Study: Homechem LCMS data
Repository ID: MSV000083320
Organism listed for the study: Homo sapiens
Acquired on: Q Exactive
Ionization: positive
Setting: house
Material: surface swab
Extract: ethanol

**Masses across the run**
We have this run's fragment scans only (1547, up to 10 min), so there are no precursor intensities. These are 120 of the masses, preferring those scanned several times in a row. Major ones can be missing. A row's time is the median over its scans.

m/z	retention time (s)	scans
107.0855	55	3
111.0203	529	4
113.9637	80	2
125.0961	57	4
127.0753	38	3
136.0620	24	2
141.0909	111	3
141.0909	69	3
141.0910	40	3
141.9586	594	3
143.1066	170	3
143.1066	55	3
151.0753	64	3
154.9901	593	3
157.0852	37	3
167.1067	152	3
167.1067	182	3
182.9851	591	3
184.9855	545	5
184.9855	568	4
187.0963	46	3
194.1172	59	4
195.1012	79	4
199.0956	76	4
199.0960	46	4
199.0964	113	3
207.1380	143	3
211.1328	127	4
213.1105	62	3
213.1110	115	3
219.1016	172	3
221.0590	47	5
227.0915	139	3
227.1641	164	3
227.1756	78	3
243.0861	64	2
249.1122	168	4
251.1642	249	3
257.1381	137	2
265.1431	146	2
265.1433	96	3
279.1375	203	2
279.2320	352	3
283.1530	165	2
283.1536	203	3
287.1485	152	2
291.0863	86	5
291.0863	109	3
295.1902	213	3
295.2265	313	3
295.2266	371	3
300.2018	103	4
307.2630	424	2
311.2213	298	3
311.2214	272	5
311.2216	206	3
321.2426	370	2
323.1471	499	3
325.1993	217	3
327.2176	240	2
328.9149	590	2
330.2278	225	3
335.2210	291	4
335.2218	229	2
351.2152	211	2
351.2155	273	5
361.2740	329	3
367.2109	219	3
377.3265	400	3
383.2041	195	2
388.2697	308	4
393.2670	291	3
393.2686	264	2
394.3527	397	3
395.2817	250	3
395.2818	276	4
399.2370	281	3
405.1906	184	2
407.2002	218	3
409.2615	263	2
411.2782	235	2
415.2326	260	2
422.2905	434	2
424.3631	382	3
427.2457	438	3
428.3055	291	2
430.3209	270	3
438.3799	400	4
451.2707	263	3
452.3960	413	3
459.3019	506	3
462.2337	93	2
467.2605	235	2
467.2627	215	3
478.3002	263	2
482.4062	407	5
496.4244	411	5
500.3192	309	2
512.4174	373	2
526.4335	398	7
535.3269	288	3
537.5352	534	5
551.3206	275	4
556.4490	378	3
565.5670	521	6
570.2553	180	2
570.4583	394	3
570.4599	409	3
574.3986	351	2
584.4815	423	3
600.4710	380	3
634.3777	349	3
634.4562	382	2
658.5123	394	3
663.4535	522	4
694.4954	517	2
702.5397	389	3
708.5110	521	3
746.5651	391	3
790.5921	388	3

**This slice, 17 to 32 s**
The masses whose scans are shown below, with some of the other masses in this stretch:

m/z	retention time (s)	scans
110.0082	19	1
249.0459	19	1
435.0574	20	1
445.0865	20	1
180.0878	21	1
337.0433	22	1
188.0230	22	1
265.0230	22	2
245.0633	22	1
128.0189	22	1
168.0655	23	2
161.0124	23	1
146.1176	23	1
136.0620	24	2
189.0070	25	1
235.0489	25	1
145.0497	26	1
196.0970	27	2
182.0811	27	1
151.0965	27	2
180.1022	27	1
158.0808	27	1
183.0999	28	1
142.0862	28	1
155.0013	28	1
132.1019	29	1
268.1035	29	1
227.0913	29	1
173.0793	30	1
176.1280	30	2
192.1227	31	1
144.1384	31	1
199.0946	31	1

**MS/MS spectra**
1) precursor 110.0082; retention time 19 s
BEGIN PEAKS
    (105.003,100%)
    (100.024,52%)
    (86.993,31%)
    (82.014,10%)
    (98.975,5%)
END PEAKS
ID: Reads as magnesium adduct ion (MgC3H4NO2+).

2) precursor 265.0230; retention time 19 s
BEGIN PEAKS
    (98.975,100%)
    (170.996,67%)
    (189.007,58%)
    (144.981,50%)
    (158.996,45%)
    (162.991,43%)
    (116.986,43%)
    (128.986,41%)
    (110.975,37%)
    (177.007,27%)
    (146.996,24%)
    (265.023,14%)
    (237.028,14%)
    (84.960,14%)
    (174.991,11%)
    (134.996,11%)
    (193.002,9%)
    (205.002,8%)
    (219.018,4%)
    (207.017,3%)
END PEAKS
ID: Reads as calcium adduct ion (CaC7H13O8+).

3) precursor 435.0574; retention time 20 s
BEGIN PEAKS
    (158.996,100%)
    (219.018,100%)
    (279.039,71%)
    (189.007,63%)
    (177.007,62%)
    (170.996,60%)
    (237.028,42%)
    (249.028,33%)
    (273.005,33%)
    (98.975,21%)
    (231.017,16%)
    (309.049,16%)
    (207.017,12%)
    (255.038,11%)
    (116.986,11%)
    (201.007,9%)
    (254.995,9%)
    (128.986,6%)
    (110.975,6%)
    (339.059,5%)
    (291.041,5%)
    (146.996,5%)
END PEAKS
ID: Reads as metal adduct ion.

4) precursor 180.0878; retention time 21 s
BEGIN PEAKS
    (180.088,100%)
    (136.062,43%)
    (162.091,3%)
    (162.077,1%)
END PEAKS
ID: Tentative composition C7H10N5O+.
Ranked candidates for C7H9N5O [M+H]+:
  2-(6-aminopurin-9-yl)ethanol, Nc1ncnc2c1ncn2CCO (29%)
  2-(6-imino-7H-purin-1-yl)ethanol, N=c1c2[nH]cnc2ncn1CCO (11%)
  not listed (60%)
Peak formulas, by exact mass:
  m/z 136.062 C5H6N5+
  m/z 180.088 C7H10N5O+ (precursor)

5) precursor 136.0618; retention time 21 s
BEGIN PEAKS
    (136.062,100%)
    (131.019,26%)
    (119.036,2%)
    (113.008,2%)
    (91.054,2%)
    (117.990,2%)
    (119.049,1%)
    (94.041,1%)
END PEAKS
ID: Composition C5H6N5+; not identified further.

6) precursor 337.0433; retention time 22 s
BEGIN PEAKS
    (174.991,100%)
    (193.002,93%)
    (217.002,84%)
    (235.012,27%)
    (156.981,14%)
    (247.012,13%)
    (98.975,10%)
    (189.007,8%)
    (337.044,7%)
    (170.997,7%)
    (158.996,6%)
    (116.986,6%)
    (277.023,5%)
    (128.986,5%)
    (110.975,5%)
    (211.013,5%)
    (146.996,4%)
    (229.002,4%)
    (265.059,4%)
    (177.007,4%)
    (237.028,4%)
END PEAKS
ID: Reads as metal adduct ion.

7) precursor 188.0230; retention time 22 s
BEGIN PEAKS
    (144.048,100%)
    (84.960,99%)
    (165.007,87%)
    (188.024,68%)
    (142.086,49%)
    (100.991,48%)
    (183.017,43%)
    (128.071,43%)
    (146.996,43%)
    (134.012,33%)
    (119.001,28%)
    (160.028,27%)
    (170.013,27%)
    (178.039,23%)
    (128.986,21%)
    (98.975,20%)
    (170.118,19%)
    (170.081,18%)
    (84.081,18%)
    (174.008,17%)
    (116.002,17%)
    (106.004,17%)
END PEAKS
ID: Reads as calcium adduct ion (CaC5H10NO4+).

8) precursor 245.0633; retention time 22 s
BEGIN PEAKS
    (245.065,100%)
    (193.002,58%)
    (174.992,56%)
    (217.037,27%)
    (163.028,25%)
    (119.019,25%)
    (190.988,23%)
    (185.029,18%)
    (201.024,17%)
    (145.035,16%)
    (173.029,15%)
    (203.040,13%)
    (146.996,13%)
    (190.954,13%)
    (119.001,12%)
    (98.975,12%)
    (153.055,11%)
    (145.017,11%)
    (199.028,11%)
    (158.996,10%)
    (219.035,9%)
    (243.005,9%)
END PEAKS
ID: Formula: undetermined. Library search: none.

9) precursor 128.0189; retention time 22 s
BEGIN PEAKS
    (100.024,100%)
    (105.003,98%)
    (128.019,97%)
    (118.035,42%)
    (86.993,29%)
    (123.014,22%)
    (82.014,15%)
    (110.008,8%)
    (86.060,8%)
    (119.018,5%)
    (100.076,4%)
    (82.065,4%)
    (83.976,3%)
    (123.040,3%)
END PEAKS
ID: Reads as magnesium adduct ion (MgC3H6NO3+).

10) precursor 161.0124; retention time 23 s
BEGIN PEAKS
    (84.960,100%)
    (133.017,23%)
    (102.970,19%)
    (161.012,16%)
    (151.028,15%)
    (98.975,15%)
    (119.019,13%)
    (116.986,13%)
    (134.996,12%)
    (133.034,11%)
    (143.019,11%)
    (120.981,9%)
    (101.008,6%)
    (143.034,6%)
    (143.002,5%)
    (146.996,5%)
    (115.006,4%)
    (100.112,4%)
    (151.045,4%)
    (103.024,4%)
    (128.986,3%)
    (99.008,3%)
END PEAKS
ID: Reads as magnesium adduct ion (MgC4H9O3S+).

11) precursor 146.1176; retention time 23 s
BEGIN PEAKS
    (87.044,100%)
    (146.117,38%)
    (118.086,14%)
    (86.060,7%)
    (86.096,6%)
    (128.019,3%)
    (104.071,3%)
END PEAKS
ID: Composition C7H16NO2+; not identified further.
Peak formulas, by exact mass:
  m/z 86.060 C4H8NO+
  m/z 86.096 C5H12N+
  m/z 87.044 C4H7O2+
  m/z 118.086 C5H12NO2+
  m/z 146.117 C7H16NO2+ (precursor)

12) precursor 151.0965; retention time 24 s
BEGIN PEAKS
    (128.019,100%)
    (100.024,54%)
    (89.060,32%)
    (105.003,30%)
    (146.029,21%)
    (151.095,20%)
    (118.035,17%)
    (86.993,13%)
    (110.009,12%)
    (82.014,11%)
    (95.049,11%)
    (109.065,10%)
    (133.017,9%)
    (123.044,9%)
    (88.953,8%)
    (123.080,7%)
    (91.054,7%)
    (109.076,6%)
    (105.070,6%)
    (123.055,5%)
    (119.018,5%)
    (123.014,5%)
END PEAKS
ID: Composition C6H15O4+; not identified further. Much of the strong signal is not assigned to this ion.

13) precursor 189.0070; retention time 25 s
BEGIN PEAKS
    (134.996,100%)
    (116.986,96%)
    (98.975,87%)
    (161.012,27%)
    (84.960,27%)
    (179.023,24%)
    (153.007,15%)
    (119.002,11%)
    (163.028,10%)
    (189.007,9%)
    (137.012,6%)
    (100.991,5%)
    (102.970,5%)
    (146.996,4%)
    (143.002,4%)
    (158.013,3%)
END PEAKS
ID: Reads as calcium adduct ion (CaC5H9O5+).

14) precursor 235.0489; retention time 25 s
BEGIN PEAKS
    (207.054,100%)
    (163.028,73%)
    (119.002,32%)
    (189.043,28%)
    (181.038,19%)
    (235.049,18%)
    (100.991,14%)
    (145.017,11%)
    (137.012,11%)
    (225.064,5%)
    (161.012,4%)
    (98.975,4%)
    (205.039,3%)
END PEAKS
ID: Reads as metal adduct ion.

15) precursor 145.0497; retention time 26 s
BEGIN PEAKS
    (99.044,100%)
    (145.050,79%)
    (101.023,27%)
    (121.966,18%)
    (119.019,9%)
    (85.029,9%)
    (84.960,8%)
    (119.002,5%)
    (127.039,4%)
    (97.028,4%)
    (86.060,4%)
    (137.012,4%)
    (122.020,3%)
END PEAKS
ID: Composition C6H9O4+; not identified further.
Peak formulas, by exact mass:
  m/z 85.029 C4H5O2+
  m/z 97.028 C5H5O2+
  m/z 99.044 C5H7O2+
  m/z 101.023 C4H5O3+
  m/z 127.039 C6H7O3+
  m/z 145.050 C6H9O4+ (precursor)

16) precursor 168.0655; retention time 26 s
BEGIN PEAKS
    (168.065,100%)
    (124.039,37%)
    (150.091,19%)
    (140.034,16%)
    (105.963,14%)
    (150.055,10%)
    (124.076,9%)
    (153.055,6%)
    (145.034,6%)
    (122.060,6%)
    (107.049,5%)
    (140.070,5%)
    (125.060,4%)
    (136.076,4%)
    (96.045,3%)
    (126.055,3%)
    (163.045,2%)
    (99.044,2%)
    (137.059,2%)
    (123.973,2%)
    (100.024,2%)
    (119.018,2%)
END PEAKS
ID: Composition C8H10NO3+; not identified further. Possibly formed in the source.
Peak formulas, by exact mass:
  m/z 96.045 C5H6NO+
  m/z 99.044 C5H7O2+
  m/z 107.049 C7H7O+
  m/z 122.060 C7H8NO+
  m/z 124.039 C6H6NO2+
  m/z 124.076 C7H10NO+
  m/z 125.060 C7H9O2+
  m/z 126.055 C6H8NO2+
  m/z 140.034 C6H6NO3+
  m/z 140.070 C7H10NO2+
  m/z 150.055 C8H8NO2+
  m/z 168.065 C8H10NO3+ (precursor)

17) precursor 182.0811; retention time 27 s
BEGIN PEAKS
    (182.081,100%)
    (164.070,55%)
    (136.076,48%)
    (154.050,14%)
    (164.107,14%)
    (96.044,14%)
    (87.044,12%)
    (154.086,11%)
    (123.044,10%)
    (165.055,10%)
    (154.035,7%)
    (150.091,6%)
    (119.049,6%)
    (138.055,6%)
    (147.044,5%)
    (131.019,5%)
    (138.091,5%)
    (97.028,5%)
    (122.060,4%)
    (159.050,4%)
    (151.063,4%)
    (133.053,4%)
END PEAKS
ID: C9H12NO3+; most likely C9H11NO3 as [M+H]+. No structure assigned.
Ranked candidates for C9H11NO3 [M+H]+:
  Tyrosine, NC(Cc1ccc(O)cc1)C(=O)O (46%)
  not listed (54%)
Peak formulas, by exact mass:
  m/z 87.044 C4H7O2+
  m/z 96.044 C5H6NO+
  m/z 97.028 C5H5O2+
  m/z 119.049 C8H7O+
  m/z 122.060 C7H8NO+
  m/z 123.044 C7H7O2+
  m/z 136.076 C8H10NO+
  m/z 138.055 C7H8NO2+
  m/z 138.091 C8H12NO+
  m/z 147.044 C9H7O2+
  m/z 154.050 C7H8NO3+
  m/z 154.086 C8H12NO2+
  m/z 164.070 C9H10NO2+
  m/z 165.055 C9H9O3+
  m/z 182.081 C9H12NO3+ (precursor)

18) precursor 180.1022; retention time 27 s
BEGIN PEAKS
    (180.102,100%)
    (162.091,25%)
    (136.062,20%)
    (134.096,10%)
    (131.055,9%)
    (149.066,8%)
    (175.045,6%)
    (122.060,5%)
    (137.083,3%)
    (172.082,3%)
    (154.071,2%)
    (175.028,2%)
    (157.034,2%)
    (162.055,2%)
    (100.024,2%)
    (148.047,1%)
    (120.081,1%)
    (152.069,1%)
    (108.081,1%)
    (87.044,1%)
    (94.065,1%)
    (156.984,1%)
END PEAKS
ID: Composition C10H14NO2+; not identified further.

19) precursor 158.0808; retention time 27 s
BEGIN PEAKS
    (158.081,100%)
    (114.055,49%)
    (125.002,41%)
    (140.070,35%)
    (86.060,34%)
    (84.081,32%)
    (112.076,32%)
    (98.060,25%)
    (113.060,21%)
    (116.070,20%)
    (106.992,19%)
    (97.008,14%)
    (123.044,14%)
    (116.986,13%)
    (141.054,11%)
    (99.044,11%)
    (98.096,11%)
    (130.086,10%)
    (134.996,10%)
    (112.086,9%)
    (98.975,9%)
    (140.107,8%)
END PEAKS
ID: Composition C7H12NO3+; not identified further.
Peak formulas, by exact mass:
  m/z 84.081 C5H10N+
  m/z 86.060 C4H8NO+
  m/z 98.060 C5H8NO+
  m/z 99.044 C5H7O2+
  m/z 112.076 C6H10NO+
  m/z 113.060 C6H9O2+
  m/z 114.055 C5H8NO2+
  m/z 116.070 C5H10NO2+
  m/z 123.044 C7H7O2+
  m/z 130.086 C6H12NO2+
  m/z 140.070 C7H10NO2+
  m/z 141.054 C7H9O3+
  m/z 158.081 C7H12NO3+ (precursor)

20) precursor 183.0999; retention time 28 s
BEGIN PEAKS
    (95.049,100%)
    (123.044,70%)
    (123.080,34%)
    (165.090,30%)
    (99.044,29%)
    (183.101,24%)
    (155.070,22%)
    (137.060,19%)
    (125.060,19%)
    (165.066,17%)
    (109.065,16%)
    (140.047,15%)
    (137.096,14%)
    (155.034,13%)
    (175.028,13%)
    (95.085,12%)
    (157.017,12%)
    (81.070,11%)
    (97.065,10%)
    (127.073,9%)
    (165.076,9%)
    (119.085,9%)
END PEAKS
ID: Precursor loses H2O to 165.090. Low-mass fragments fit 155.070 C8H11O3+, 137.096 C9H13O+, 125.060 C7H9O2+, 123.044 C7H7O2+, 119.085 C9H11+, 109.065 C7H9O+, 99.044 C5H7O2+, 97.065 C6H9O+, 95.085 C7H11+, 95.049 C6H7O+, 81.070 C6H9+. Formula: undetermined. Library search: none.

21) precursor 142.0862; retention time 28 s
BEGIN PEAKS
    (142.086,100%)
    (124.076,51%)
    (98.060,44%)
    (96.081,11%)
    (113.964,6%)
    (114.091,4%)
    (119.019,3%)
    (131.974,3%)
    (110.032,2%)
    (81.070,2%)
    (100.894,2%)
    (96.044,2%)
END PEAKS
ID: C7H12NO2+; most likely C7H11NO2 as [M+H]+. No structure assigned.
Peak formulas, by exact mass:
  m/z 81.070 C6H9+
  m/z 96.081 C6H10N+
  m/z 98.060 C5H8NO+
  m/z 114.091 C6H12NO+
  m/z 124.076 C7H10NO+
  m/z 142.086 C7H12NO2+ (precursor)

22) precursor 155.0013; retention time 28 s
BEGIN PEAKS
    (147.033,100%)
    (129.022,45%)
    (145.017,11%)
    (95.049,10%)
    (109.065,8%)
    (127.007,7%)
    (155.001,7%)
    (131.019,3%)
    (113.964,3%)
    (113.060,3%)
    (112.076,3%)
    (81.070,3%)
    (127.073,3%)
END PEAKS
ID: Formula: undetermined. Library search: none.

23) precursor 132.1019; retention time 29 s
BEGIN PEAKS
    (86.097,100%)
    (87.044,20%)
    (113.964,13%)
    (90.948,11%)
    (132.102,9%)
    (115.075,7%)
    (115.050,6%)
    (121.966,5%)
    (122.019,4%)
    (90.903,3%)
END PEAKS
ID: C6H14NO2+; most likely C6H13NO2 as [M+H]+. No structure assigned. Likely class: Carboxylic acids and derivatives.
Ranked candidates for C6H13NO2 [M+H]+:
  Leucine, CC(C)CC(N)C(=O)O (23%)
  Isoleucine, CCC(C)C(N)C(=O)O (5%)
  not listed (72%)
Peak formulas, by exact mass:
  m/z 86.097 C5H12N+
  m/z 87.044 C4H7O2+
  m/z 115.075 C6H11O2+
  m/z 132.102 C6H14NO2+ (precursor)

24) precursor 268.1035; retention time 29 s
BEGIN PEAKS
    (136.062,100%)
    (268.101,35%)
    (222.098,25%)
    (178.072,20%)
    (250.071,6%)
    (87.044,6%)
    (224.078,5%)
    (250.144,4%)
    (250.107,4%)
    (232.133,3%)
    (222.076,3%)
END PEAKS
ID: Tentatively Adenosine, Nc1ncnc2c1ncn2C1OC(CO)C(O)C1O (C10H13N5O4, [M+H]+).
Ranked candidates for C10H13N5O4 [M+H]+:
  Adenosine, Nc1ncnc2c1ncn2C1OC(CO)C(O)C1O (67%)
  not listed (33%)
Peak formulas, by exact mass:
  m/z 87.044 C4H7O2+
  m/z 136.062 C5H6N5+
  m/z 178.072 C7H8N5O+
  m/z 222.098 C9H12N5O2+
  m/z 224.078 C8H10N5O3+
  m/z 268.101 C10H14N5O4+ (precursor)

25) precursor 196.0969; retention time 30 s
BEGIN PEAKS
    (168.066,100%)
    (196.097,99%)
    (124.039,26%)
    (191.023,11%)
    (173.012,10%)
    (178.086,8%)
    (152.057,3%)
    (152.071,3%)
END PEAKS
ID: C10H14NO3+; most likely C10H14NO3 as [M]+. No structure assigned.
Ranked candidates for C10H14NO3 [M]+:
  CCOC(=O)c1ccc[n+](CCO)c1 (in silico) (17%)
  CCOC(=O)c1cc[n+](CCO)cc1 (in silico) (4%)
  not listed (79%)
Peak formulas, by exact mass:
  m/z 124.039 C6H6NO2+
  m/z 168.066 C8H10NO3+
  m/z 178.086 C10H12NO2+
  m/z 196.097 C10H14NO3+ (precursor)

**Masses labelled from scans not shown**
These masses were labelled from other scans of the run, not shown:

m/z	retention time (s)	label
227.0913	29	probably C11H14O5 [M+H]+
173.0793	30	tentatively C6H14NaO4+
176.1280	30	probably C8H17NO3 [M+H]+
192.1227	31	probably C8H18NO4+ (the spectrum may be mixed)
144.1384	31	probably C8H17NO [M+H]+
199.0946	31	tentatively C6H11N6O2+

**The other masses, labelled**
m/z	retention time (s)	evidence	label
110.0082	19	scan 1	probably a magnesium adduct ion
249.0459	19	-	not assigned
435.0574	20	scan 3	probably a metal adduct ion
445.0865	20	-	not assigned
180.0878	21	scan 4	tentatively C7H10N5O+
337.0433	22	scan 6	probably a metal adduct ion
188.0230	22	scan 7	probably a calcium adduct ion
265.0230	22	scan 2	probably a calcium adduct ion
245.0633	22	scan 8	not assigned
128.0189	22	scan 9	probably a magnesium adduct ion
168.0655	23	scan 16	C8H10NO3+
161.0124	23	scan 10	probably a magnesium adduct ion
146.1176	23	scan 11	C7H16NO2+
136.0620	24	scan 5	probably C5H6N5+
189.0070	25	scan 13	probably a calcium adduct ion
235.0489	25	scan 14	probably a metal adduct ion
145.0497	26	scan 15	C6H9O4+
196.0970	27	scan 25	probably C10H14NO3 [M]+
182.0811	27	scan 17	probably C9H11NO3 [M+H]+
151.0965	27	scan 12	probably C6H15O4+ (the spectrum may be mixed)
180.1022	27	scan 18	probably C10H14NO2+
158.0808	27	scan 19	C7H12NO3+
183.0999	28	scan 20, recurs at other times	not assigned (perhaps background, or a peak's tail)
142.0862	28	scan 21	probably C7H11NO2 [M+H]+
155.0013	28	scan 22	not assigned
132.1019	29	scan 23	probably C6H13NO2 [M+H]+
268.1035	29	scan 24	tentatively Adenosine, C10H13N5O4 [M+H]+